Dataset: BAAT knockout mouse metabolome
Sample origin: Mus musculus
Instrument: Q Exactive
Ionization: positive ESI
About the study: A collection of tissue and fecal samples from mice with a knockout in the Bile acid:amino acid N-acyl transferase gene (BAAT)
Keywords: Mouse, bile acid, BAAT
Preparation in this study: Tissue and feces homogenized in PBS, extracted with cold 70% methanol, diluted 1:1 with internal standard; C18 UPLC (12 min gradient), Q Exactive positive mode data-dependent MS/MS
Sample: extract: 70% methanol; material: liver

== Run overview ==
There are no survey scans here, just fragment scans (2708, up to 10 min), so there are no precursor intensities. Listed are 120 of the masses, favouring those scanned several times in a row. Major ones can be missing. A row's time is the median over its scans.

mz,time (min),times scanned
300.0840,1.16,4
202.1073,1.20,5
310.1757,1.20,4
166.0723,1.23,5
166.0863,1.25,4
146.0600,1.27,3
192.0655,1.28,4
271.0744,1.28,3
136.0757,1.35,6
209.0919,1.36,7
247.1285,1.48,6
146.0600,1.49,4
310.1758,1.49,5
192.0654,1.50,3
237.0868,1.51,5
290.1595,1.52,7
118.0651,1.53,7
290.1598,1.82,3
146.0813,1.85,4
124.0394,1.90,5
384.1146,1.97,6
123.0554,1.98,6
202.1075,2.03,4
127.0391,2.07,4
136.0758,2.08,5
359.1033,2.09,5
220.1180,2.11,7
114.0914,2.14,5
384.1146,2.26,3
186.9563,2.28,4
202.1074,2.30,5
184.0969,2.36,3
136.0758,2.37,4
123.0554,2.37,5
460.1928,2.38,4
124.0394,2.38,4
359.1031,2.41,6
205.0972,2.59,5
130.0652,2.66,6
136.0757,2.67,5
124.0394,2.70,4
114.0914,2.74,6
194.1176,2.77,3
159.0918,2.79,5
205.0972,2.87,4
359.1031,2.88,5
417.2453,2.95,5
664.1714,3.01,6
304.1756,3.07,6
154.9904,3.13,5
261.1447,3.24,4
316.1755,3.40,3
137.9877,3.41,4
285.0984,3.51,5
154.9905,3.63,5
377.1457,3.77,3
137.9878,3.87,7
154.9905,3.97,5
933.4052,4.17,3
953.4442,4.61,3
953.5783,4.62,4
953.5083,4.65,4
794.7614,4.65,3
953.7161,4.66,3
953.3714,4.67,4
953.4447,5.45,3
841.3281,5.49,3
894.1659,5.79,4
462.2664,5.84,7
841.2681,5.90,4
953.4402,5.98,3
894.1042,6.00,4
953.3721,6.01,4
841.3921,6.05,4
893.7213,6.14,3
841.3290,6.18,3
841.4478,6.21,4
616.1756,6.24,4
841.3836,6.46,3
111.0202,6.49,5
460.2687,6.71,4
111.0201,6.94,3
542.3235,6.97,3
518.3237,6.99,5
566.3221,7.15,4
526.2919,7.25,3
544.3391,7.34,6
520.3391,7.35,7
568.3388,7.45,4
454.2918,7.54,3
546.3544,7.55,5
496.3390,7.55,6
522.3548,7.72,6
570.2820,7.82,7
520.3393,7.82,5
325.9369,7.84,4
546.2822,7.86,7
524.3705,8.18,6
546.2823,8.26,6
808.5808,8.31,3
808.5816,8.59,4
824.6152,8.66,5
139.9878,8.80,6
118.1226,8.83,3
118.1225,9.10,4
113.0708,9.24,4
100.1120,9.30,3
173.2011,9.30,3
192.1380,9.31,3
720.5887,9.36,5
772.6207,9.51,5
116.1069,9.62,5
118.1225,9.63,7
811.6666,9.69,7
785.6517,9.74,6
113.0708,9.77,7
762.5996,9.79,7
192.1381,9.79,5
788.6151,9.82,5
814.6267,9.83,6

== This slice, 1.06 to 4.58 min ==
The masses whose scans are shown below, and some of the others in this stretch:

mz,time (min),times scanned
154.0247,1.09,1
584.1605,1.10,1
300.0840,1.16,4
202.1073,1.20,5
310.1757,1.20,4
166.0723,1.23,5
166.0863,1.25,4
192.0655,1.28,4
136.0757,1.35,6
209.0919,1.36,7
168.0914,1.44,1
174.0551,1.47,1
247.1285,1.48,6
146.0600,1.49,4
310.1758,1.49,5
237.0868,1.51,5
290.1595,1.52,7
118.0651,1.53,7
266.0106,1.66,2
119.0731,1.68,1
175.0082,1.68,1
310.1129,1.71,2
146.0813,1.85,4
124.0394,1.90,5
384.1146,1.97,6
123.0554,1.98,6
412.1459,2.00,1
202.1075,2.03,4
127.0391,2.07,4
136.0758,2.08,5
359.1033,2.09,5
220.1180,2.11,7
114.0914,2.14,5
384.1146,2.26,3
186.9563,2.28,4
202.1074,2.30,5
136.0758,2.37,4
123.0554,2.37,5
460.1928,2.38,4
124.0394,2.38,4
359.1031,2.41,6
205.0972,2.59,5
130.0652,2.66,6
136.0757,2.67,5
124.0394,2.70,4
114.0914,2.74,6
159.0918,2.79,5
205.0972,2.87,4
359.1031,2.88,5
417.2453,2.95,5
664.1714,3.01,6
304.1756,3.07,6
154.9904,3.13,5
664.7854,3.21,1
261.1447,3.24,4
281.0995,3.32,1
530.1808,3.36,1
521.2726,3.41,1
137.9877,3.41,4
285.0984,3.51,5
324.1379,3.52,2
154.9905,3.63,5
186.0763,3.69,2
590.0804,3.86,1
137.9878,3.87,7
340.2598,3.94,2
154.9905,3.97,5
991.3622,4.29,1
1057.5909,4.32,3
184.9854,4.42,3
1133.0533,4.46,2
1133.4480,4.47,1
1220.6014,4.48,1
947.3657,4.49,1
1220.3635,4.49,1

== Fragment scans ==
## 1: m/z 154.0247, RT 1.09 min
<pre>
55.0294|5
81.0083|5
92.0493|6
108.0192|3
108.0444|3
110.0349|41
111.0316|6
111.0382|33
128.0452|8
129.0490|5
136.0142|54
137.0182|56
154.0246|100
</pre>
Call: Best ion formula, uncertain: C5H4N3O3+. The call may need more than this one scan.

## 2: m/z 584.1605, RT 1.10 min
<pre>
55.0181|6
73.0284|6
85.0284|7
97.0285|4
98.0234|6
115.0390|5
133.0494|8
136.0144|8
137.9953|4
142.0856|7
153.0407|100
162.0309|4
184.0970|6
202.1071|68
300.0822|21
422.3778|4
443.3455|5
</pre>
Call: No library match. Formula: undetermined. Low-mass fragments fit 115.0390 C5H7O3+, 98.0234 C4H4NO2+, 85.0284 C4H5O2+, 73.0284 C3H5O2+, 55.0181 C3H3O+.

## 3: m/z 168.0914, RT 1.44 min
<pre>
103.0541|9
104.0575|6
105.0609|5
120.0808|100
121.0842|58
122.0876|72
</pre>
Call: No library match. Formula: undetermined. Low-mass fragments fit 103.0541 C8H7+.

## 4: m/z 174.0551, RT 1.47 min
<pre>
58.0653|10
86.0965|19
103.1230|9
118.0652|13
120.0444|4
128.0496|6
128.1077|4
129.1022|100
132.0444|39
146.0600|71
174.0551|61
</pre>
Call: Best ion formula, uncertain: C10H8NO2+. Another ion of the same compound would help confirm this.
Peak formulas, by exact mass: 118.0652 C8H8N+ (loss of C2O2); 120.0444 C7H6NO+ (loss of C3H2O); 128.0496 C9H6N+ (loss of CH2O2); 132.0444 C8H6NO+ (loss of C2H2O); 146.0600 C9H8NO+ (loss of CO); 174.0551 precursor

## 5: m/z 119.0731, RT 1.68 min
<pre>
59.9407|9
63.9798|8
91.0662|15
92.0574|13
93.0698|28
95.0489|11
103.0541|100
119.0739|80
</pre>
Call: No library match. Formula: undetermined. Low-mass fragments fit 103.0541 C8H7+.

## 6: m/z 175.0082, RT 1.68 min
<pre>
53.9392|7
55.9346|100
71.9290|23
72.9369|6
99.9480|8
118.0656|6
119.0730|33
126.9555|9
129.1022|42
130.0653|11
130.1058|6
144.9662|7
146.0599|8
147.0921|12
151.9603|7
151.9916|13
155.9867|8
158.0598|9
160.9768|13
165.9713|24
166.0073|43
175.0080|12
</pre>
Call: Likely iron adduct ion: FeC8H9N+.

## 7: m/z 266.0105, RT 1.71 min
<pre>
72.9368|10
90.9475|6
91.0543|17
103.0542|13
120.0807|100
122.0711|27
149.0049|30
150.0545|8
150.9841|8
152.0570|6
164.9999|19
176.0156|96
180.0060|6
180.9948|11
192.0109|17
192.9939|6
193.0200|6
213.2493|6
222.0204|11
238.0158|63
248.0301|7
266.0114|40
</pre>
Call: Likely iron adduct ion: FeC10H12NO4+.

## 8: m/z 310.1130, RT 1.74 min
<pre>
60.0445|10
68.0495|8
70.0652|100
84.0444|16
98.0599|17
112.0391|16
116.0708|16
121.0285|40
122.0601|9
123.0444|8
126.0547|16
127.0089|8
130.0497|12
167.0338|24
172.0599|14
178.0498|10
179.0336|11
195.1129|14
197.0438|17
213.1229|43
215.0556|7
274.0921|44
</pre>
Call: Likely N-acetylneuraminate, CC(=O)NC1C(O)CC(O)(C(=O)O)OC1C(O)C(O)CO or a close isomer (C11H19NO9, [M+H]+). Likely class: Organooxygen compounds.
Ranked candidates for C11H19NO9 [M+H]+: N-acetylneuraminate, CC(=O)NC1C(O)CC(O)(C(=O)O)OC1C(O)C(O)CO (0.45); Aceneuramic acid, CC(=O)NC(C(O)CC(=O)C(=O)O)C(O)C(O)C(O)CO (0.09); CC(=O)NC(C(O)C(O)CO)C1OC(O)(C(=O)O)CC1O (0.05); none of these (0.41)
Peak formulas, by exact mass: 60.0445 C2H6NO+; 68.0495 C4H6N+; 70.0652 C4H8N+; 84.0444 C4H6NO+; 98.0599 C5H8NO+; 112.0391 C5H6NO2+; 116.0708 C5H10NO2+; 121.0285 C7H5O2+; 122.0601 C7H8NO+; 123.0444 C7H7O2+; 126.0547 C6H8NO2+; 130.0497 C5H8NO3+; 167.0338 C8H7O4+; 172.0599 C7H10NO4+; 178.0498 C9H8NO3+; 179.0336 C9H7O4+; 197.0438 C9H9O5+; 215.0556 C9H11O6+; 274.0921 C11H16NO7+ (loss of 2 H2O)

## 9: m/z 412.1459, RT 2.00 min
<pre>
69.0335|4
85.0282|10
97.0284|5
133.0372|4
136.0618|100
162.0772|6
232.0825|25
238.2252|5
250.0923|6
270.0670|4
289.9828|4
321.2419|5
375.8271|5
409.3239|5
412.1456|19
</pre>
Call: C16H22N5O8+; most likely C16H21N5O8 as [M+H]+. No structure assigned.
Ranked candidates for C16H21N5O8 [M+H]+: Nc1ncnc2c1ncn2C1OC(COC2OC(CO)C(O)C(O)C2O)C2OC21 (in silico) (0.07); Nc1ncnc2c1ncn2C1OC(COC2OC(CO)C(O)C(O)C2O)=CC1O (in silico) (0.04); none of these (0.89)
Peak formulas, by exact mass: 69.0335 C4H5O+; 85.0282 C4H5O2+; 97.0284 C5H5O2+; 136.0618 C5H6N5+; 162.0772 C7H8N5+; 232.0825 C10H10N5O2+; 270.0670 C5H12N5O8+; 412.1456 precursor

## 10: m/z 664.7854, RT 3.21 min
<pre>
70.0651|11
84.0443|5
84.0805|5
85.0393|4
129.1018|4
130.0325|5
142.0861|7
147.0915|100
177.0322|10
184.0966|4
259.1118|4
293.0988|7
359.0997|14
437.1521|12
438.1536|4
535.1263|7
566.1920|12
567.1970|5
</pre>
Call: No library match. Formula: undetermined. Low-mass fragments fit 147.0915 C9H11N2+, 142.0861 C7H12NO2+, 70.0651 C4H8N+.

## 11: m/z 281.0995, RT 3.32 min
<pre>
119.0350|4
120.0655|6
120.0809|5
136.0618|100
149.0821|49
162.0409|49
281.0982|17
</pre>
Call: Tentatively 3-hydroxy-2-(7H-purin-6-ylcarbamoylamino)butanoic acid, CC(O)C(NC(=O)Nc1ncnc2nc[nH]c12)C(=O)O (C10H12N6O4, [M+H]+).
Ranked candidates for C10H12N6O4 [M+H]+: 3-hydroxy-2-(7H-purin-6-ylcarbamoylamino)butanoic acid, CC(O)C(NC(=O)Nc1ncnc2nc[nH]c12)C(=O)O (0.63); none of these (0.37)
Peak formulas, by exact mass: 119.0350 C5H3N4+; 136.0618 C5H6N5+; 149.0821 C7H9N4+; 162.0409 C6H4N5O+; 281.0982 precursor

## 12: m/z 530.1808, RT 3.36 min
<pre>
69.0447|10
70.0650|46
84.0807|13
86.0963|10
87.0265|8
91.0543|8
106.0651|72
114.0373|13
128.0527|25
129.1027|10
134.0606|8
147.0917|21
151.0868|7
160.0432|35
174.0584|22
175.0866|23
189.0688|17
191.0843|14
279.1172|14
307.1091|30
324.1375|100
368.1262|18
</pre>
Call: C22H32N3O10S+; most likely C22H31N3O10S as [M+H]+. No structure assigned. Likely class: Carboxylic acids and derivatives.
Ranked candidates for C22H31N3O10S [M+H]+: CC1(C)SC(C(NC(=O)C(N)c2ccccc2)C(=O)OC2OC(CO)C(O)C(O)C2O)NC1C(=O)O (in silico) (0.19); none of these (0.81)
Peak formulas, by exact mass: 69.0447 C3H5N2+; 70.0650 C4H8N+; 84.0807 C5H10N+; 86.0963 C5H12N+; 87.0265 C4H7S+; 91.0543 C7H7+; 106.0651 C7H8N+; 114.0373 C5H8NS+; 128.0527 C6H10NS+; 134.0606 C8H8NO+; 147.0917 C9H11N2+; 151.0868 C8H11N2O+; 160.0432 C6H10NO2S+; 174.0584 C7H12NO2S+; 175.0866 C10H11N2O+; 191.0843 C7H15N2O2S+; 324.1375 C15H22N3O3S+; 368.1262 C16H22N3O5S+

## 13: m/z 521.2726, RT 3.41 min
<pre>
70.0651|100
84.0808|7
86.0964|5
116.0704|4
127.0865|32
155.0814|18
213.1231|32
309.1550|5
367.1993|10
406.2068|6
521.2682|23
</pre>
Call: Likely NCC(=O)N1CCCC1C(=O)N1CCCC1C(=O)NCC(=O)N1CCCC1C(=O)N1CCCC1C(=O)O or a close isomer (C24H36N6O7, [M+H]+). Likely class: Polypeptides.
Peak formulas, by exact mass: 70.0651 C4H8N+; 84.0808 C5H10N+; 86.0964 C5H12N+; 116.0704 C5H10NO2+; 127.0865 C6H11N2O+; 155.0814 C7H11N2O2+; 213.1231 C10H17N2O3+; 309.1550 C14H21N4O4+; 406.2068 C19H28N5O5+; 521.2682 precursor

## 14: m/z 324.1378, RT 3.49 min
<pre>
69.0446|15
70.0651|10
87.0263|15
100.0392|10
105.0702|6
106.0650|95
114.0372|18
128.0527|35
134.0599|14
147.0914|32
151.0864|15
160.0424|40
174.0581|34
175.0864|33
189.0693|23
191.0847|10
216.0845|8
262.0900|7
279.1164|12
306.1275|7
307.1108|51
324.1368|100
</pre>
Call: Likely CC1(C)SC(CNC(=O)C(N)c2ccccc2)NC1C(=O)O (C15H21N3O3S, [M+H]+). Likely class: Carboxylic acids and derivatives.
Ranked candidates for C15H21N3O3S [M+H]+: CC1(C)SC(CNC(=O)C(N)c2ccccc2)NC1C(=O)O (0.70); none of these (0.30)
Peak formulas, by exact mass: 69.0446 C3H5N2+; 70.0651 C4H8N+; 87.0263 C4H7S+; 100.0392 C4H6NO2+; 105.0702 C8H9+; 106.0650 C7H8N+ (*C(N)c1ccccc1); 114.0372 C5H8NS+; 128.0527 C6H10NS+; 134.0599 C8H8NO+ (*C(=O)C(N)c1ccccc1); 147.0914 C9H11N2+; 151.0864 C8H11N2O+ (*NC(=O)C(N)c1ccccc1); 160.0424 C6H10NO2S+ (*C1NC(C(=O)O)C(C)(C)S1); 174.0581 C7H12NO2S+ (*CC1NC(C(=O)O)C(C)(C)S1); 175.0864 C10H11N2O+; 189.0693 C7H13N2O2S+ (*NCC1NC(C(=O)O)C(C)(C)S1); 191.0847 C7H15N2O2S+ (*NCC1NC(C(=O)O)C(C)(C)S1); 216.0845 C13H14NS+; 262.0900 C14H16NO2S+ (loss of CH6N2O); 279.1164 C14H19N2O2S+ (loss of CH3NO); 306.1275 C15H20N3O2S+ (loss of H2O); 307.1108 C15H19N2O3S+ (loss of NH3); 324.1368 precursor

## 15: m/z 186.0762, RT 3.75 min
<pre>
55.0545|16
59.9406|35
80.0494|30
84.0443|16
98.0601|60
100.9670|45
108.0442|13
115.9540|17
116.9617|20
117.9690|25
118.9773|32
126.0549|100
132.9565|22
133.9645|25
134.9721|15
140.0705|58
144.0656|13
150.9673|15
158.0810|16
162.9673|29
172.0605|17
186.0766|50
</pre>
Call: Composition C8H12NO4+; not identified further. A better scan would help confirm this.
Peak formulas, by exact mass: 55.0545 C4H7+; 80.0494 C5H6N+; 84.0443 C4H6NO+; 98.0601 C5H8NO+ (loss of C3H4O3); 108.0442 C6H6NO+ (loss of C2H6O3); 126.0549 C6H8NO2+ (loss of C2H4O2); 140.0705 C7H10NO2+ (loss of CH2O2); 144.0656 C6H10NO3+ (loss of C2H2O); 158.0810 C7H12NO3+ (loss of CO); 172.0605 C7H10NO4+ (loss of CH2); 186.0766 precursor

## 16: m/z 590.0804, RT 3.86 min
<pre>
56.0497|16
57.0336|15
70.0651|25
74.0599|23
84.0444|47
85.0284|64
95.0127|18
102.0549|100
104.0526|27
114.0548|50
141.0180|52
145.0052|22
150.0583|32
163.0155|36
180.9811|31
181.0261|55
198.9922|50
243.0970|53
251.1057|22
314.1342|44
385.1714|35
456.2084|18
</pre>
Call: Composition C18H31Cl3NO14+; not identified further. Likely class: Organooxygen compounds. A better scan would help confirm this.
Peak formulas, by exact mass: 57.0336 C3H5O+; 85.0284 C4H5O2+; 95.0127 C5H3O2+; 141.0180 C6H5O4+; 145.0052 C6H6ClO2+; 163.0155 C6H8ClO3+; 180.9811 C6H7Cl2O2+; 181.0261 C6H10ClO4+; 198.9922 C6H9Cl2O3+; 251.1057 C17H15O2+

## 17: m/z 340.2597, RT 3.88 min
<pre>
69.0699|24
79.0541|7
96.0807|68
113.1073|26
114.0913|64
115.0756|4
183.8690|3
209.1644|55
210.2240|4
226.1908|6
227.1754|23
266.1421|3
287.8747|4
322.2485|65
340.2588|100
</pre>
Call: Likely O=C1CCCCCNC(=O)CCCCCNC(=O)CCCCCN1 (C18H33N3O3, [M+H]+). Likely class: Lactams.
Ranked candidates for C18H33N3O3 [M+H]+: O=C1CCCCCNC(=O)CCCCCNC(=O)CCCCCN1 (0.75); none of these (0.25)
Peak formulas, by exact mass: 69.0699 C5H9+; 79.0541 C6H7+; 96.0807 C6H10N+; 113.1073 C6H13N2+; 114.0913 C6H12NO+; 115.0756 C6H11O2+; 209.1644 C12H21N2O+; 226.1908 C12H24N3O+; 227.1754 C12H23N2O2+; 322.2485 C18H32N3O2+ (loss of H2O); 340.2588 precursor

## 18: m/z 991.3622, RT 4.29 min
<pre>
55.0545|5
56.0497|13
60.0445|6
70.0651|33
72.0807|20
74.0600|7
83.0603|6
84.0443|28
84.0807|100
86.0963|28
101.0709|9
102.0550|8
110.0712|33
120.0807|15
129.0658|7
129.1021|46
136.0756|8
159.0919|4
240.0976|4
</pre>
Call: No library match. Formula: undetermined. Low-mass fragments fit 136.0756 C8H10NO+, 129.0658 C5H9N2O2+, 110.0712 C5H8N3+, 102.0550 C4H8NO2+, 101.0709 C4H9N2O+, 86.0963 C5H12N+, 84.0807 C5H10N+, 84.0443 C4H6NO+, 83.0603 C4H7N2+, 74.0600 C3H8NO+, 72.0807 C4H10N+, 70.0651 C4H8N+, 60.0445 C2H6NO+, 56.0497 C3H6N+. Possible markers: 110.0712 (histidine immonium), 86.0963 (leucine or isoleucine immonium), 84.0807 (lysine or pipecolate immonium).

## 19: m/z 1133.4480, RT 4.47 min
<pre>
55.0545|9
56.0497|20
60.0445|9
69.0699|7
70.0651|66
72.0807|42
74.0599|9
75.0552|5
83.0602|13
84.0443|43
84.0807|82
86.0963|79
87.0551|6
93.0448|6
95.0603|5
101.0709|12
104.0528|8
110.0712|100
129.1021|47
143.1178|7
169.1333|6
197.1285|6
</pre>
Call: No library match. Formula: undetermined. Low-mass fragments fit 169.1333 C9H17N2O+, 143.1178 C7H15N2O+, 110.0712 C5H8N3+, 101.0709 C4H9N2O+, 95.0603 C5H7N2+, 93.0448 C5H5N2+, 87.0551 C3H7N2O+, 86.0963 C5H12N+, 84.0807 C5H10N+, 84.0443 C4H6NO+, 83.0602 C4H7N2+, 74.0599 C3H8NO+, 72.0807 C4H10N+, 70.0651 C4H8N+, 69.0699 C5H9+, 60.0445 C2H6NO+, 56.0497 C3H6N+, 55.0545 C4H7+. Possible markers: 110.0712 (histidine immonium), 86.0963 (leucine or isoleucine immonium), 84.0807 (lysine or pipecolate immonium).

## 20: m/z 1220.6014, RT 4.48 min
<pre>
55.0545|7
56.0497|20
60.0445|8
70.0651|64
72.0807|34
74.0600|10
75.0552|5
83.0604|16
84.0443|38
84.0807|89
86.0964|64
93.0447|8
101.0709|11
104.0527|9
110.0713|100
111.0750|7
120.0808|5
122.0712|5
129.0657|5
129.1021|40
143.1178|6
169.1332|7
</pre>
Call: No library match. Formula: undetermined. Low-mass fragments fit 169.1332 C9H17N2O+, 143.1178 C7H15N2O+, 129.0657 C5H9N2O2+, 122.0712 C6H8N3+, 110.0713 C5H8N3+, 101.0709 C4H9N2O+, 93.0447 C5H5N2+, 86.0964 C5H12N+, 84.0807 C5H10N+, 84.0443 C4H6NO+, 83.0604 C4H7N2+, 75.0552 C2H7N2O+, 74.0600 C3H8NO+, 72.0807 C4H10N+, 70.0651 C4H8N+, 60.0445 C2H6NO+, 56.0497 C3H6N+, 55.0545 C4H7+. Possible markers: 110.0713 (histidine immonium), 86.0964 (leucine or isoleucine immonium), 84.0807 (lysine or pipecolate immonium).

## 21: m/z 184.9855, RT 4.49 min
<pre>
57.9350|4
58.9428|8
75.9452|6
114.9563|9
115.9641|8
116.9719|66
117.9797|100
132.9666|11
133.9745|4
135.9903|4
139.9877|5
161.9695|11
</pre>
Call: Likely inorganic or metal-containing ion.

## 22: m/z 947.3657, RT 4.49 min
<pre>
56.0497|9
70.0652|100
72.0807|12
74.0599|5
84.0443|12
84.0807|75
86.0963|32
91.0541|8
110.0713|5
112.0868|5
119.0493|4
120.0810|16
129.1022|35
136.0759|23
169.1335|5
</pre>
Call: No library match. Formula: undetermined. Low-mass fragments fit 136.0759 C8H10NO+, 110.0713 C5H8N3+, 91.0541 C7H7+, 86.0963 C5H12N+, 84.0807 C5H10N+, 84.0443 C4H6NO+, 72.0807 C4H10N+, 70.0652 C4H8N+, 56.0497 C3H6N+. Possible markers: 136.0759 (tyrosine immonium), 86.0963 (leucine or isoleucine immonium), 84.0807 (lysine or pipecolate immonium).

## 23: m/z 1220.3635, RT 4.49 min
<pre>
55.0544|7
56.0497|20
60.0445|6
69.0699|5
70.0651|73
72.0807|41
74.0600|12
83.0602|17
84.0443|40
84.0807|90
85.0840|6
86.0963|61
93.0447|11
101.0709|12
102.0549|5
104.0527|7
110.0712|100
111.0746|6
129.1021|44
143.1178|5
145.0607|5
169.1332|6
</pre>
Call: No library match. Formula: undetermined. Low-mass fragments fit 169.1332 C9H17N2O+, 145.0607 C5H9N2O3+, 143.1178 C7H15N2O+, 110.0712 C5H8N3+, 102.0549 C4H8NO2+, 101.0709 C4H9N2O+, 93.0447 C5H5N2+, 86.0963 C5H12N+, 84.0807 C5H10N+, 84.0443 C4H6NO+, 83.0602 C4H7N2+, 74.0600 C3H8NO+, 72.0807 C4H10N+, 70.0651 C4H8N+, 69.0699 C5H9+, 60.0445 C2H6NO+, 56.0497 C3H6N+, 55.0544 C4H7+. Possible markers: 110.0712 (histidine immonium), 86.0963 (leucine or isoleucine immonium), 84.0807 (lysine or pipecolate immonium).

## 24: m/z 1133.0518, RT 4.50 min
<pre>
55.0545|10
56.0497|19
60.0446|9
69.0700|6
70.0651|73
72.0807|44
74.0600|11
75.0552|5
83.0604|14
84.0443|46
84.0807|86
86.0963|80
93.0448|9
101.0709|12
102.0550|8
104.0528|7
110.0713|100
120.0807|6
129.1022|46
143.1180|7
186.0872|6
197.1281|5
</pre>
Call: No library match. Formula: undetermined. Low-mass fragments fit 143.1180 C7H15N2O+, 110.0713 C5H8N3+, 102.0550 C4H8NO2+, 101.0709 C4H9N2O+, 93.0448 C5H5N2+, 86.0963 C5H12N+, 84.0807 C5H10N+, 84.0443 C4H6NO+, 83.0604 C4H7N2+, 75.0552 C2H7N2O+, 74.0600 C3H8NO+, 72.0807 C4H10N+, 70.0651 C4H8N+, 69.0700 C5H9+, 60.0446 C2H6NO+, 56.0497 C3H6N+, 55.0545 C4H7+. Possible markers: 110.0713 (histidine immonium), 86.0963 (leucine or isoleucine immonium), 84.0807 (lysine or pipecolate immonium).

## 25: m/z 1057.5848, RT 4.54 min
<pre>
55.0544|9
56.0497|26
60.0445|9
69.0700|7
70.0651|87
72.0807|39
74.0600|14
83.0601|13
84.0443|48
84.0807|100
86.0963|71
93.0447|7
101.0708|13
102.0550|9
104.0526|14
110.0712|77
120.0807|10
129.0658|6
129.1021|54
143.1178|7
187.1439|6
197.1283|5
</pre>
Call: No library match. Formula: undetermined. Low-mass fragments fit 143.1178 C7H15N2O+, 129.0658 C5H9N2O2+, 110.0712 C5H8N3+, 102.0550 C4H8NO2+, 101.0708 C4H9N2O+, 93.0447 C5H5N2+, 86.0963 C5H12N+, 84.0807 C5H10N+, 84.0443 C4H6NO+, 83.0601 C4H7N2+, 74.0600 C3H8NO+, 72.0807 C4H10N+, 70.0651 C4H8N+, 69.0700 C5H9+, 60.0445 C2H6NO+, 56.0497 C3H6N+, 55.0544 C4H7+. Possible markers: 110.0712 (histidine immonium), 86.0963 (leucine or isoleucine immonium), 84.0807 (lysine or pipecolate immonium).

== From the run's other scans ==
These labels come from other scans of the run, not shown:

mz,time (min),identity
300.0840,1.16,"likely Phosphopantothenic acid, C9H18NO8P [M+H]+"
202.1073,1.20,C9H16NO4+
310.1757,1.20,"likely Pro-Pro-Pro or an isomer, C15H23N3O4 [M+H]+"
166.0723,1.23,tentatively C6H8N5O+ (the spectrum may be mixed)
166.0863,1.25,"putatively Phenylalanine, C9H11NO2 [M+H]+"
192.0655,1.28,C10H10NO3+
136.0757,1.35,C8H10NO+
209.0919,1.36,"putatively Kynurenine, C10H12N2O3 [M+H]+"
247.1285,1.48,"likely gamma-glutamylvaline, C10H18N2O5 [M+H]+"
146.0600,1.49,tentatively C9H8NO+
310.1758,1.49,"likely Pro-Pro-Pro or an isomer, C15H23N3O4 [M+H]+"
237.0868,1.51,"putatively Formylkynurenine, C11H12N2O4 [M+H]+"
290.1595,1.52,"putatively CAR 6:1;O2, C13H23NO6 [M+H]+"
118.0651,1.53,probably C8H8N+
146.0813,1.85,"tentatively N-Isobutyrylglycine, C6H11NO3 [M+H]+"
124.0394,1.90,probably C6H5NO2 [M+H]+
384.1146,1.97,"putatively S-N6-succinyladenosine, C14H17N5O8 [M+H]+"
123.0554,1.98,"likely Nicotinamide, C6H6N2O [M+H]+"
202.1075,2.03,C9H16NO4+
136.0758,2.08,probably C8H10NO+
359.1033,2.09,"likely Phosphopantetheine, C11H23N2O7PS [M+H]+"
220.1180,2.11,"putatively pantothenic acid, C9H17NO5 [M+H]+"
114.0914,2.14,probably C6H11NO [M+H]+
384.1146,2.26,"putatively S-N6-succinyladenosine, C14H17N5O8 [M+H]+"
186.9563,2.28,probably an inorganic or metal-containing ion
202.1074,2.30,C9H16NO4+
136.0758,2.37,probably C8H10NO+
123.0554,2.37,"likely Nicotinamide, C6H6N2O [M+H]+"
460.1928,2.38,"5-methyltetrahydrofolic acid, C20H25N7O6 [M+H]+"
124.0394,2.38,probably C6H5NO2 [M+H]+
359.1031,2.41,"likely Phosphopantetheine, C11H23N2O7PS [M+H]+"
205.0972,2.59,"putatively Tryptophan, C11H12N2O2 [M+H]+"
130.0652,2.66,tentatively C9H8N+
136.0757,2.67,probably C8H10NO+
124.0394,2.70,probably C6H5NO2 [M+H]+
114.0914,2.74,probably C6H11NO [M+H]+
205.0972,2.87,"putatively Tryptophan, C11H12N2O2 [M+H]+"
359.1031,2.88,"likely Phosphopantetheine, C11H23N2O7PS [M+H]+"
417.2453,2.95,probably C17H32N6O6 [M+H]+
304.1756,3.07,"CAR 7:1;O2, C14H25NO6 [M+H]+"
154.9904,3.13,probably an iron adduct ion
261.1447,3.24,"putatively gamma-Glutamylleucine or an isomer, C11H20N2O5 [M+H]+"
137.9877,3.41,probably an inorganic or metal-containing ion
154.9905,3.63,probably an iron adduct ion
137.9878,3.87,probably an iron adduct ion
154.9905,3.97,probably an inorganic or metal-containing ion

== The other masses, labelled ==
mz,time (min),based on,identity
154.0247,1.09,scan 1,tentatively C5H4N3O3+
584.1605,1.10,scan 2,unknown
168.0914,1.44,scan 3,unknown
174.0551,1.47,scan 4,tentatively C10H8NO2+
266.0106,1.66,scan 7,probably an iron adduct ion
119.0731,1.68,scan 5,unknown
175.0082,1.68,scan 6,probably an iron adduct ion
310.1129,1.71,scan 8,"likely N-acetylneuraminate or an isomer, C11H19NO9 [M+H]+"
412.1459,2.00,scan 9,probably C16H21N5O8 [M+H]+
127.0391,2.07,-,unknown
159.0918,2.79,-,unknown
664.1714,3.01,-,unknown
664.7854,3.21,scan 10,unknown
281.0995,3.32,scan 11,"tentatively 3-hydroxy-2-(7H-purin-6-ylcarbamoylamino)butanoic acid, C10H12N6O4 [M+H]+"
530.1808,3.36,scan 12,probably C22H31N3O10S [M+H]+
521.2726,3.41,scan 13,"likely NCC(=O)N1CCCC1C(=O)N1CCCC1C(=O)NCC(=O)N1CCCC1C(=O)N1CCCC1C(=O)O or an isomer, C24H36N6O7 [M+H]+"
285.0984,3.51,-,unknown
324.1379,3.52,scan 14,"likely CC1(C)SC(CNC(=O)C(N)c2ccccc2)NC1C(=O)O, C15H21N3O3S [M+H]+"
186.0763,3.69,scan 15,probably C8H12NO4+
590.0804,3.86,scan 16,probably C18H31Cl3NO14+
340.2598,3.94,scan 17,"likely O=C1CCCCCNC(=O)CCCCCNC(=O)CCCCCN1, C18H33N3O3 [M+H]+, usually a lab contaminant"
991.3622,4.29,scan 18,unknown
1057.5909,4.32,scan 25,unknown
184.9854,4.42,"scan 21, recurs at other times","probably an inorganic or metal-containing ion (perhaps background, or a peak's tail)"
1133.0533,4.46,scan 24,unknown
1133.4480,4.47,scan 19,unknown
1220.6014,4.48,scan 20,unknown
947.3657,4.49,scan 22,unknown
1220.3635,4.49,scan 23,unknown